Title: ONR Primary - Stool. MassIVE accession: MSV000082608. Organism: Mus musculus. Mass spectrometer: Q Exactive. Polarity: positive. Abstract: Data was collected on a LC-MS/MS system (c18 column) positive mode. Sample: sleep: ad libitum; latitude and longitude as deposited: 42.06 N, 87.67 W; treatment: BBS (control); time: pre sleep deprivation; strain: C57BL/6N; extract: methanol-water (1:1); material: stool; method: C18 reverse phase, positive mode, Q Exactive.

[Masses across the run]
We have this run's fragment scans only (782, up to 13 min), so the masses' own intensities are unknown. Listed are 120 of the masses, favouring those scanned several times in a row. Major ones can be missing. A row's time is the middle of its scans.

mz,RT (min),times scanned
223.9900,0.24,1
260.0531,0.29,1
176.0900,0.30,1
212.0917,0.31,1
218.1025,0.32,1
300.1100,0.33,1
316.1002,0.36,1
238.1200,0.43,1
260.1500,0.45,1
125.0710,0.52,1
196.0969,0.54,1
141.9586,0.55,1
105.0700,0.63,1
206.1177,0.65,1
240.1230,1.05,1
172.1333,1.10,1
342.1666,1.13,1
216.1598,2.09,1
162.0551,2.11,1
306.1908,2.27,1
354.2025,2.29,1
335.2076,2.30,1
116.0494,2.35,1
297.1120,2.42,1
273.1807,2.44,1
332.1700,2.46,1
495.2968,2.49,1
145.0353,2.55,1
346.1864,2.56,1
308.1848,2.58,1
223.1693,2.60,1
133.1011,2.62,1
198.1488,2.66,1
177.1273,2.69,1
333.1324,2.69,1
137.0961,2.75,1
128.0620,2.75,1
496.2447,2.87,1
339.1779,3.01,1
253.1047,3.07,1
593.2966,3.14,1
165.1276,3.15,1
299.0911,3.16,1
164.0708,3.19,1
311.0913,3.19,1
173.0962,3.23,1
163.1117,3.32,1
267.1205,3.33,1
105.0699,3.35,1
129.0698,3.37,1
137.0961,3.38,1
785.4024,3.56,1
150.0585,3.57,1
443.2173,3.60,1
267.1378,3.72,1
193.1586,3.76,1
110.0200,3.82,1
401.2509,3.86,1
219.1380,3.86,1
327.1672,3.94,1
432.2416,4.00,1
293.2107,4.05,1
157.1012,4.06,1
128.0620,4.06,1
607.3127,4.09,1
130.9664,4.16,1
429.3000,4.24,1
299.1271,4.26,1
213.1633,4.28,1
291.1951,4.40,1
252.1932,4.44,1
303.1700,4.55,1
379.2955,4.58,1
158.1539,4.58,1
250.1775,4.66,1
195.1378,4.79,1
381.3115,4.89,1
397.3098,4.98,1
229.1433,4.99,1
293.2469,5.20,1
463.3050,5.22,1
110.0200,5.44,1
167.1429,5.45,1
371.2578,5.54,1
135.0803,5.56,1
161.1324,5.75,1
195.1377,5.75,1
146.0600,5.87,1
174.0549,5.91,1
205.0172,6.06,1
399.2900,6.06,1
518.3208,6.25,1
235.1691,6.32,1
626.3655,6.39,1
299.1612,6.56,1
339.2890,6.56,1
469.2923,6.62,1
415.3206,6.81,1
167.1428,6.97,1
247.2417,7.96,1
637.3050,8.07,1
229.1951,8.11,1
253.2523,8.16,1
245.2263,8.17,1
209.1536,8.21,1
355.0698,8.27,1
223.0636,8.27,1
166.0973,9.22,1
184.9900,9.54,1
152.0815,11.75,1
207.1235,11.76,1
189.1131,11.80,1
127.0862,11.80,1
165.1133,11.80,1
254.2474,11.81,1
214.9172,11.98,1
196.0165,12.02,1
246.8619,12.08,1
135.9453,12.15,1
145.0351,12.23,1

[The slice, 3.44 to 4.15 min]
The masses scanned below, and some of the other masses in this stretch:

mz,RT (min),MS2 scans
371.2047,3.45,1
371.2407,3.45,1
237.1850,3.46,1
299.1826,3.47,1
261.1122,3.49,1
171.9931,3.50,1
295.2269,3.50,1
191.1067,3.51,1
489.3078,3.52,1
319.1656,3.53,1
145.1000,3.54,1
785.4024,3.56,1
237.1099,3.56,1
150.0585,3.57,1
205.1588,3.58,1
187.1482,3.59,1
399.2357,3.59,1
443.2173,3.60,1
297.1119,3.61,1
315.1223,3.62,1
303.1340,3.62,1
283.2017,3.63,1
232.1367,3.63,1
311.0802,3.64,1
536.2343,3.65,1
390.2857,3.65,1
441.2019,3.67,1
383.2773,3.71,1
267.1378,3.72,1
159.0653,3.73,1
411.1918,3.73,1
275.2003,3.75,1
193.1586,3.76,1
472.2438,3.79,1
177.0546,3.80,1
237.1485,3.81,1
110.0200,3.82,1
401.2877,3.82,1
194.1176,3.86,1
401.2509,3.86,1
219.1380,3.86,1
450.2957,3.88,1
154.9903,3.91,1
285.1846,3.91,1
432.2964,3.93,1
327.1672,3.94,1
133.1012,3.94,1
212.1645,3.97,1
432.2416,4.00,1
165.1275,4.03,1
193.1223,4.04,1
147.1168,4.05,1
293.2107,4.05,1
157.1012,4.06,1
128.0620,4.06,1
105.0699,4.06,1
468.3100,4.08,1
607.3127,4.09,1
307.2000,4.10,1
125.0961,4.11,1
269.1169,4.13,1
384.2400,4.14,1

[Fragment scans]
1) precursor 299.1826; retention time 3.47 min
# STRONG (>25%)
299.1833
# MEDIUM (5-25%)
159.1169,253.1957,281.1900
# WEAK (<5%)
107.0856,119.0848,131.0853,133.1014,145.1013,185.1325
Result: By mass alone: 159.1169 C12H15+, 145.1013 C11H13+, 133.1014 C10H13+, 131.0853 C10H11+, 119.0848 C9H11+, 107.0856 C8H11+.

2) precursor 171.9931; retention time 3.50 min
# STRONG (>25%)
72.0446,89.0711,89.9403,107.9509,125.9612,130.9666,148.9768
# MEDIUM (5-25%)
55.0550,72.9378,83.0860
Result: Likely inorganic or metal-containing ion.

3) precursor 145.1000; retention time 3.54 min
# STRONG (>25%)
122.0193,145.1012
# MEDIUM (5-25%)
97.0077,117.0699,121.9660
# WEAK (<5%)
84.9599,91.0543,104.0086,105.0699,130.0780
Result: Neutral losses: C2H4 to 117.0699. By mass alone: 117.0699 C9H9+.

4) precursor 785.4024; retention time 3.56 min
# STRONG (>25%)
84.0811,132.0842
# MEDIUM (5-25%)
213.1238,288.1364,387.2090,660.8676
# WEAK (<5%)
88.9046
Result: C38H57N8O8S+; most likely C38H56N8O8S as [M+H]+. No structure assigned.
Chance of each structure for C38H56N8O8S [M+H]+: 0.10 CSCCC(C(=O)NC(CCC(N)=O)C(=O)NC(C(=O)NC(Cc1c[nH]c2ccccc12)C(=O)N1CCCC1C(=O)N1CCCC1C(=O)O)C(C)C)N(C)C (in silico) | 0.90 not listed
Assigned peaks: 132.0842 C6H14NS+ | 84.0811 C5H10N+

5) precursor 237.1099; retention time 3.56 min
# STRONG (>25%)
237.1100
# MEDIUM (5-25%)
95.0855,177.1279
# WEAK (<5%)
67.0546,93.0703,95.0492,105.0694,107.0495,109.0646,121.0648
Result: Tentative composition C11H18NaO4+.
Assigned peaks: 237.1100 precursor | 121.0648 C8H9O+ | 109.0646 C7H9O+ | 107.0495 C7H7O+ | 105.0694 C8H9+ | 95.0855 C7H11+ | 95.0492 C6H7O+ | 93.0703 C7H9+ | 67.0546 C5H7+

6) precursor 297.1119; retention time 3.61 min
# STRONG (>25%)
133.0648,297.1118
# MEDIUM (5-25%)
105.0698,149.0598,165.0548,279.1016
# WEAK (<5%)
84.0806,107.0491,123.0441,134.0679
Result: The ion is C18H17O4+.
Chance of each structure for C18H18O5 [M+H-H2O]+: 0.24 4-Hydroxyenterolactone, O=C1OCC(Cc2cccc(O)c2)C1Cc1ccc(O)c(O)c1 | 0.20 5-Hydroxyenterolactone, O=C1OCC(Cc2cccc(O)c2)C1Cc1cc(O)cc(O)c1 | 0.09 6-Hydroxyenterolactone, O=C1OCC(Cc2cccc(O)c2)C1Cc1cc(O)ccc1O | 0.04 2-Hydroxyenterolactone, O=C1OCC(Cc2cccc(O)c2)C1Cc1cccc(O)c1O | 0.43 not listed
Assigned peaks: 297.1118 precursor | 279.1016 C18H15O3+ loss of H2O | 165.0548 C9H9O3+ | 149.0598 C9H9O2+ | 133.0648 C9H9O+ | 107.0491 C7H7O+ | 105.0698 C8H9+

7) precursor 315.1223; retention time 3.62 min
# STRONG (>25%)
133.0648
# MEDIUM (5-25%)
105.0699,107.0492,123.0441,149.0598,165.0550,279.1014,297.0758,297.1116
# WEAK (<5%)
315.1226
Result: C18H19O5+; most likely C18H18O5 as [M+H]+. No structure assigned. Likely class: Furanoid lignans.
Chance of each structure for C18H18O5 [M+H]+: 0.26 5-Hydroxyenterolactone, O=C1OCC(Cc2cccc(O)c2)C1Cc1cc(O)cc(O)c1 | 0.10 4'-Hydroxyenterolactone, O=C1OCC(Cc2ccc(O)c(O)c2)C1Cc1cccc(O)c1 | 0.08 4-Hydroxyenterolactone, O=C1OCC(Cc2cccc(O)c2)C1Cc1ccc(O)c(O)c1 | 0.04 6'-Hydroxyenterolactone, O=C1OCC(Cc2cc(O)ccc2O)C1Cc1cccc(O)c1 | 0.04 6-Hydroxyenterolactone, O=C1OCC(Cc2cccc(O)c2)C1Cc1cc(O)ccc1O | 0.48 not listed
Assigned peaks: 315.1226 precursor | 297.1116 C18H17O4+ loss of H2O | 279.1014 C18H15O3+ loss of 2 H2O | 165.0550 C9H9O3+ | 149.0598 C9H9O2+ | 133.0648 C9H9O+ | 123.0441 C7H7O2+ | 107.0492 C7H7O+ | 105.0699 C8H9+

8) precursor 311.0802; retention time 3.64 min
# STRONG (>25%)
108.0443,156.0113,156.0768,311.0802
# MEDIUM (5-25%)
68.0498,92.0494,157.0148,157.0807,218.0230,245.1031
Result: [M+H]+ of C12H14N4O4S, probably Sulfadimethoxine, COc1cc(NS(=O)(=O)c2ccc(N)cc2)nc(OC)n1. Likely class: Benzene and substituted derivatives.
Chance of each structure for C12H14N4O4S [M+H]+: 0.79 Sulfadimethoxine, COc1cc(NS(=O)(=O)c2ccc(N)cc2)nc(OC)n1 | 0.09 sulphamoprine, COc1cc(OC)nc(NS(=O)(=O)c2ccc(N)cc2)n1 | 0.05 Sulfadoxine, COc1ncnc(NS(=O)(=O)c2ccc(N)cc2)c1OC | 0.07 not listed
Assigned peaks: 311.0802 precursor | 245.1031 C12H13N4O2+ loss of H2O2S | 218.0230 C6H8N3O4S+ (piece *S(=O)(=O)Nc1cc(OC)nc(OC)n1) | 156.0768 C6H10N3O2+ (piece *Nc1cc(OC)nc(OC)n1) | 156.0113 C6H6NO2S+ (piece *S(=O)(=O)c1ccc(N)cc1) | 108.0443 C6H6NO+ | 92.0494 C6H6N+ (piece *c1ccc(N)cc1) | 68.0498 C4H6N+

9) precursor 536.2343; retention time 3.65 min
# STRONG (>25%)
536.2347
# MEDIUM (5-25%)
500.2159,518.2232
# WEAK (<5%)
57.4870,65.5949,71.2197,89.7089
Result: C24H34N5O9+; most likely C24H33N5O9 as [M+H]+. No structure assigned. This scan alone may not settle the call.
Chance of each structure for C24H33N5O9 [M+H]+: 0.22 Cc1cc2nc3c(=O)[nH]c(=O)nc-3n(CCCCCCC(=O)O)c2cc1NCC(O)C(O)C(O)C(O)CO | 0.11 Cc1cc2nc3c(=O)n(CCCCCCC(=O)O)c(=O)[nH]c3nc2cc1NCC(O)C(O)C(O)C(O)CO | 0.67 not listed
Assigned peaks: 536.2347 precursor | 518.2232 C24H32N5O8+ loss of H2O | 500.2159 C24H30N5O7+ loss of 2 H2O

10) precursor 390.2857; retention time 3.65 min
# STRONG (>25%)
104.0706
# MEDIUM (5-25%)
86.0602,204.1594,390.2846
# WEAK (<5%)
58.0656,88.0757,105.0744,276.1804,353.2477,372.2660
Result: Tentative composition C20H40NO6+. Another ion of the same compound would help confirm this.
Assigned peaks: 390.2846 precursor | 204.1594 C10H22NO3+

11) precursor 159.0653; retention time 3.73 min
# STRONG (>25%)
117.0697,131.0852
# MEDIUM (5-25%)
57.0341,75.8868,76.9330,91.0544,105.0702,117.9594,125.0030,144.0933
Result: Tentative composition C7H11O4+. This scan alone may not settle the call.

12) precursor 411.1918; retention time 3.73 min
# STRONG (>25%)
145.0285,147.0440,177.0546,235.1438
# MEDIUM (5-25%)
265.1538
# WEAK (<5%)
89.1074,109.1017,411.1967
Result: [M+H]+ of C23H26N2O5, probably COc1cc(C=CC(=O)NCCCCNC(=O)C=Cc2ccc(O)cc2)ccc1O. Likely class: Cinnamic acids and derivatives.
Chance of each structure for C23H26N2O5 [M+H]+: 0.72 COc1cc(C=CC(=O)NCCCCNC(=O)C=Cc2ccc(O)cc2)ccc1O | 0.04 Coumaroyl feruloylputrescine, COc1cc(C=CC(=O)N(CCCCN)C(=O)C=Cc2ccc(O)cc2)ccc1O | 0.24 not listed
Assigned peaks: 265.1538 C14H21N2O3+ | 235.1438 C13H19N2O2+ (piece *NCCCCNC(=O)C=Cc1ccc(O)cc1) | 177.0546 C10H9O3+ feruloyl acylium | 147.0440 C9H7O2+ coumaroyl acylium | 145.0285 C9H5O2+

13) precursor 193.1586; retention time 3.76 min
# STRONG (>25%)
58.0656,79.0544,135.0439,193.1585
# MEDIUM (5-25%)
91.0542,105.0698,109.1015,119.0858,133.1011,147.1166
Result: The ion is C13H21O+.
Assigned peaks: 193.1585 precursor | 147.1166 C11H15+ loss of C2H6O | 133.1011 C10H13+ loss of C3H8O | 119.0858 C9H11+ loss of C4H10O | 109.1015 C8H13+ loss of C5H8O | 105.0698 C8H9+ loss of C5H12O | 91.0542 C7H7+ | 79.0544 C6H7+

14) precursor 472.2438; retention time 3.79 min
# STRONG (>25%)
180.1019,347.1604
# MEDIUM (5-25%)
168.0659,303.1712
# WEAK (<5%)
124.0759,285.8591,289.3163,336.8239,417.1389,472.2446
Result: Tentative composition C25H34N3O6+. Another ion of the same compound would help confirm this.
Assigned peaks: 472.2446 precursor | 347.1604 C18H23N2O5+ | 303.1712 C17H23N2O3+ | 180.1019 C10H14NO2+ | 168.0659 C8H10NO3+

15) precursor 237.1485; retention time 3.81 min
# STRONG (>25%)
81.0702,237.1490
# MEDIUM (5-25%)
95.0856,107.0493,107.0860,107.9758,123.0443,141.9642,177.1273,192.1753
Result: Tentative composition C14H21O3+.
Chance of each structure for C14H20O3 [M+H]+: 0.16 COC(=O)C1CC(=O)C2C(C=CCC2(C)C)C1 | 0.05 C=C1CCC2(C)C(C)CCC(=O)C12C(=O)OC | 0.03 CC(=O)OC12CCCCC1C(=O)C1CCCC12 | 0.76 not listed
Assigned peaks: 237.1490 precursor | 177.1273 C12H17O+ loss of C2H4O2 | 123.0443 C7H7O2+ | 107.0860 C8H11+ | 107.0493 C7H7O+ | 95.0856 C7H11+ | 81.0702 C6H9+

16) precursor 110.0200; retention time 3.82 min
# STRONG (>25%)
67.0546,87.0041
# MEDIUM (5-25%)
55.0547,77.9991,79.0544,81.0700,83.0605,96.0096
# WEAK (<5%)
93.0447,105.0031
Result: Unassigned.

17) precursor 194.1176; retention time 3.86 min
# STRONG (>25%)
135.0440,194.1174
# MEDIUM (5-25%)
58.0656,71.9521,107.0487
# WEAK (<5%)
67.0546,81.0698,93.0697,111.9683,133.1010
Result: [M]+ of C11H16NO2; a weak lead is (4-carboxyphenyl)methyl-trimethylazanium, C[N+](C)(C)Cc1ccc(C(=O)O)cc1 or something close to it.
Chance of each structure for C11H16NO2 [M]+: 0.49 (4-carboxyphenyl)methyl-trimethylazanium, C[N+](C)(C)Cc1ccc(C(=O)O)cc1 | 0.06 (3-carboxyphenyl)methyl-trimethylazanium, C[N+](C)(C)Cc1cccc(C(=O)O)c1 | 0.45 not listed
Assigned peaks: 194.1174 precursor | 135.0440 C8H7O2+ loss of C3H9N | 133.1010 C10H13+ loss of CH3NO2 | 107.0487 C7H7O+ loss of C4H9NO | 81.0698 C6H9+ | 58.0656 C3H8N+

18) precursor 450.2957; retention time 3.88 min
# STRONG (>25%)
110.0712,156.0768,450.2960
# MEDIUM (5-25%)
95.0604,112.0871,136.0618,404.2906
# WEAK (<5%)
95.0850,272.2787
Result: C24H40N3O5+; most likely C24H39N3O5 as [M+H]+. No structure assigned. Likely class: Carboxylic acids and derivatives. This scan alone may not settle the call.
Assigned peaks: 450.2960 precursor | 404.2906 C23H38N3O3+ loss of CH2O2 | 156.0768 C6H10N3O2+ | 112.0871 C5H10N3+ | 110.0712 C5H8N3+ | 95.0850 C7H11+ | 95.0604 C5H7N2+

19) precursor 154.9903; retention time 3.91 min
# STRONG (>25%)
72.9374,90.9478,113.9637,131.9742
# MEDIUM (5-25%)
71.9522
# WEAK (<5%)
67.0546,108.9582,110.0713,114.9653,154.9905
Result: Likely inorganic or metal-containing ion.

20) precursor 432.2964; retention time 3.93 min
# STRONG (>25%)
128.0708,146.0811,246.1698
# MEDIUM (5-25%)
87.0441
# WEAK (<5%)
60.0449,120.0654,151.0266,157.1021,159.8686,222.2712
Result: Tentative composition C22H42NO7+. This scan alone may not settle the call.
Assigned peaks: 246.1698 C12H24NO4+ | 146.0811 C6H12NO3+ | 128.0708 C6H10NO2+ | 120.0654 C4H10NO3+ | 87.0441 C4H7O2+

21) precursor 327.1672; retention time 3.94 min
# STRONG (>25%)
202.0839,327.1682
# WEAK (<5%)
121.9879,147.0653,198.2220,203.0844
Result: C17H24N2NaO3+; most likely C17H24N2O3 as [M+Na]+. No structure assigned.
Assigned peaks: 327.1682 precursor | 202.0839 C10H13NNaO2+

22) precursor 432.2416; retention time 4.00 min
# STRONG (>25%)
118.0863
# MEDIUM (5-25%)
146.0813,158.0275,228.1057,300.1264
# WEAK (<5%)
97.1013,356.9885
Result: Formula candidates: C21H38NO6S+ 0.70. The first would be C21H37NO6S as [M+H]+. If C21H38NO6S+: assigned product ions: 300.1264 C14H22NO4S+, 228.1057 C11H18NO2S+, 158.0275 C6H8NO2S+, 146.0813 C6H12NO3+, 118.0863 C5H12NO2+, 97.1013 C7H13+.

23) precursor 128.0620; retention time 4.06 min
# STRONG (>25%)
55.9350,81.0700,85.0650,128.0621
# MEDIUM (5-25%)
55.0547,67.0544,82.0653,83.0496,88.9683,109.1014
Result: Likely inorganic or metal-containing ion. This scan alone may not settle the call.

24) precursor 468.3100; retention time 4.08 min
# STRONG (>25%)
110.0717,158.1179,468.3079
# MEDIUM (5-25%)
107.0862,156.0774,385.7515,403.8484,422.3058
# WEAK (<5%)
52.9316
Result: By mass alone: 158.1179 C8H16NO2+, 107.0862 C8H11+.

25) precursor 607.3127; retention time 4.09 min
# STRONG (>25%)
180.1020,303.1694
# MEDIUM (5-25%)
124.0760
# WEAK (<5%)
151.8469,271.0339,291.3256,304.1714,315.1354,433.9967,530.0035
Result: Tentative composition C33H43N4O7+.
Assigned peaks: 303.1694 C17H23N2O3+ | 180.1020 C10H14NO2+ | 124.0760 C7H10NO+

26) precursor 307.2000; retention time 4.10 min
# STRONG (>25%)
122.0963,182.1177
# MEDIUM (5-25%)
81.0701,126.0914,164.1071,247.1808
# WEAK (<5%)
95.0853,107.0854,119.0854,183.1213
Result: Tentative composition C17H27N2O3+.
Assigned peaks: 247.1808 C15H23N2O+ loss of C2H4O2 | 182.1177 C10H16NO2+ | 164.1071 C10H14NO+ | 126.0914 C7H12NO+ | 122.0963 C8H12N+ | 81.0701 C6H9+

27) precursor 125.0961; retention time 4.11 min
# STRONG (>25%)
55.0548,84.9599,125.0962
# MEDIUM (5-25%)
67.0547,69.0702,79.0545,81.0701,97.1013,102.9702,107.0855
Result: Tentative composition C8H13O+. Possibly formed in the source.
Assigned peaks: 125.0962 precursor | 107.0855 C8H11+ loss of H2O | 97.1013 C7H13+ loss of CO | 81.0701 C6H9+ loss of C2H4O | 79.0545 C6H7+ loss of C2H6O | 69.0702 C5H9+ loss of C3H4O | 67.0547 C5H7+ loss of C3H6O | 55.0548 C4H7+ loss of C4H6O

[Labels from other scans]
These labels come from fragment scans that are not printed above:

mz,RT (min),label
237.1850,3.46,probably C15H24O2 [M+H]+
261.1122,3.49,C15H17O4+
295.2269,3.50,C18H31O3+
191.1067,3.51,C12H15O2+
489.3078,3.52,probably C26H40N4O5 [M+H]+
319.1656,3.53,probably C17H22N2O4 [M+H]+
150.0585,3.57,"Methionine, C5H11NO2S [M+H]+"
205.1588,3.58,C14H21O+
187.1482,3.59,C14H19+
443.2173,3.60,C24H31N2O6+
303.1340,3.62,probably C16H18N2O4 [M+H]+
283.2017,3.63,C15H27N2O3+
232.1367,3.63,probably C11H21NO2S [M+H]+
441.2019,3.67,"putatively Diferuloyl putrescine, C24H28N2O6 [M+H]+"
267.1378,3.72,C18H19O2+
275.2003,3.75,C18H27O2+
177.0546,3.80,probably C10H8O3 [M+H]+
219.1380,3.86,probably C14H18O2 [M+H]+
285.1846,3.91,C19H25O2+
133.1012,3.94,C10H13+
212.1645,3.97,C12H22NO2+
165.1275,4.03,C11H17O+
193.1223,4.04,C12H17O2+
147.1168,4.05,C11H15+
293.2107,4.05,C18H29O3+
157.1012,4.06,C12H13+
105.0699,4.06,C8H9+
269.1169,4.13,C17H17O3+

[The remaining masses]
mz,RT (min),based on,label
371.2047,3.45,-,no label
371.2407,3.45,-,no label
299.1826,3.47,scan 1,no label
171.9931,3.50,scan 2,probably an inorganic or metal-containing ion
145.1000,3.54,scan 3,no label
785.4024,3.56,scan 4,probably C38H56N8O8S [M+H]+
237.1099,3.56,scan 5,tentatively C11H18NaO4+
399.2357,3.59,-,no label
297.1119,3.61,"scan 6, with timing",probably [M+H-H2O]+ of the molecule that gives 315.1223 (C18H18O5)
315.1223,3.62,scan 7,probably C18H18O5 [M+H]+
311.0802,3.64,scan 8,"likely Sulfadimethoxine, C12H14N4O4S [M+H]+, often an added standard"
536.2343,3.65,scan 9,probably C24H33N5O9 [M+H]+
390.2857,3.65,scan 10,tentatively C20H40NO6+
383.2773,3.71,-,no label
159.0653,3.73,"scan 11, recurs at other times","tentatively C7H11O4+ (perhaps background, or a peak's tail)"
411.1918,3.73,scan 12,"likely COc1cc(C=CC(=O)NCCCCNC(=O)C=Cc2ccc(O)cc2)ccc1O, C23H26N2O5 [M+H]+"
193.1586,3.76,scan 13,C13H21O+
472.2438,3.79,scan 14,tentatively C25H34N3O6+
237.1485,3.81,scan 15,tentatively C14H21O3+
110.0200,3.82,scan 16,no label
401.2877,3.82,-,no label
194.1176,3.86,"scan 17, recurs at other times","tentatively (4-carboxyphenyl)methyl-trimethylazanium or an isomer, C11H16NO2 [M]+, usually a lab contaminant (perhaps background, or a peak's tail)"
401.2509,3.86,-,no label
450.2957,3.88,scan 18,probably C24H39N3O5 [M+H]+
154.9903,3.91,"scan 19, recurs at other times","probably an inorganic or metal-containing ion (perhaps background, or a peak's tail)"
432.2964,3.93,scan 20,tentatively C22H42NO7+
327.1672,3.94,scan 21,probably C17H24N2O3 [M+Na]+
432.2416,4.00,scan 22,no label
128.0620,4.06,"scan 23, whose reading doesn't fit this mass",no label
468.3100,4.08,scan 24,no label
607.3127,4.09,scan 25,tentatively C33H43N4O7+
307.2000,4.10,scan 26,tentatively C17H27N2O3+
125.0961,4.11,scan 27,tentatively C8H13O+
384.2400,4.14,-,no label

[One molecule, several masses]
- At 3.62 min, 2 masses probably come from one molecule, C18H18O5: 315.1223 [M+H]+ and 297.1119 [M+H-H2O]+.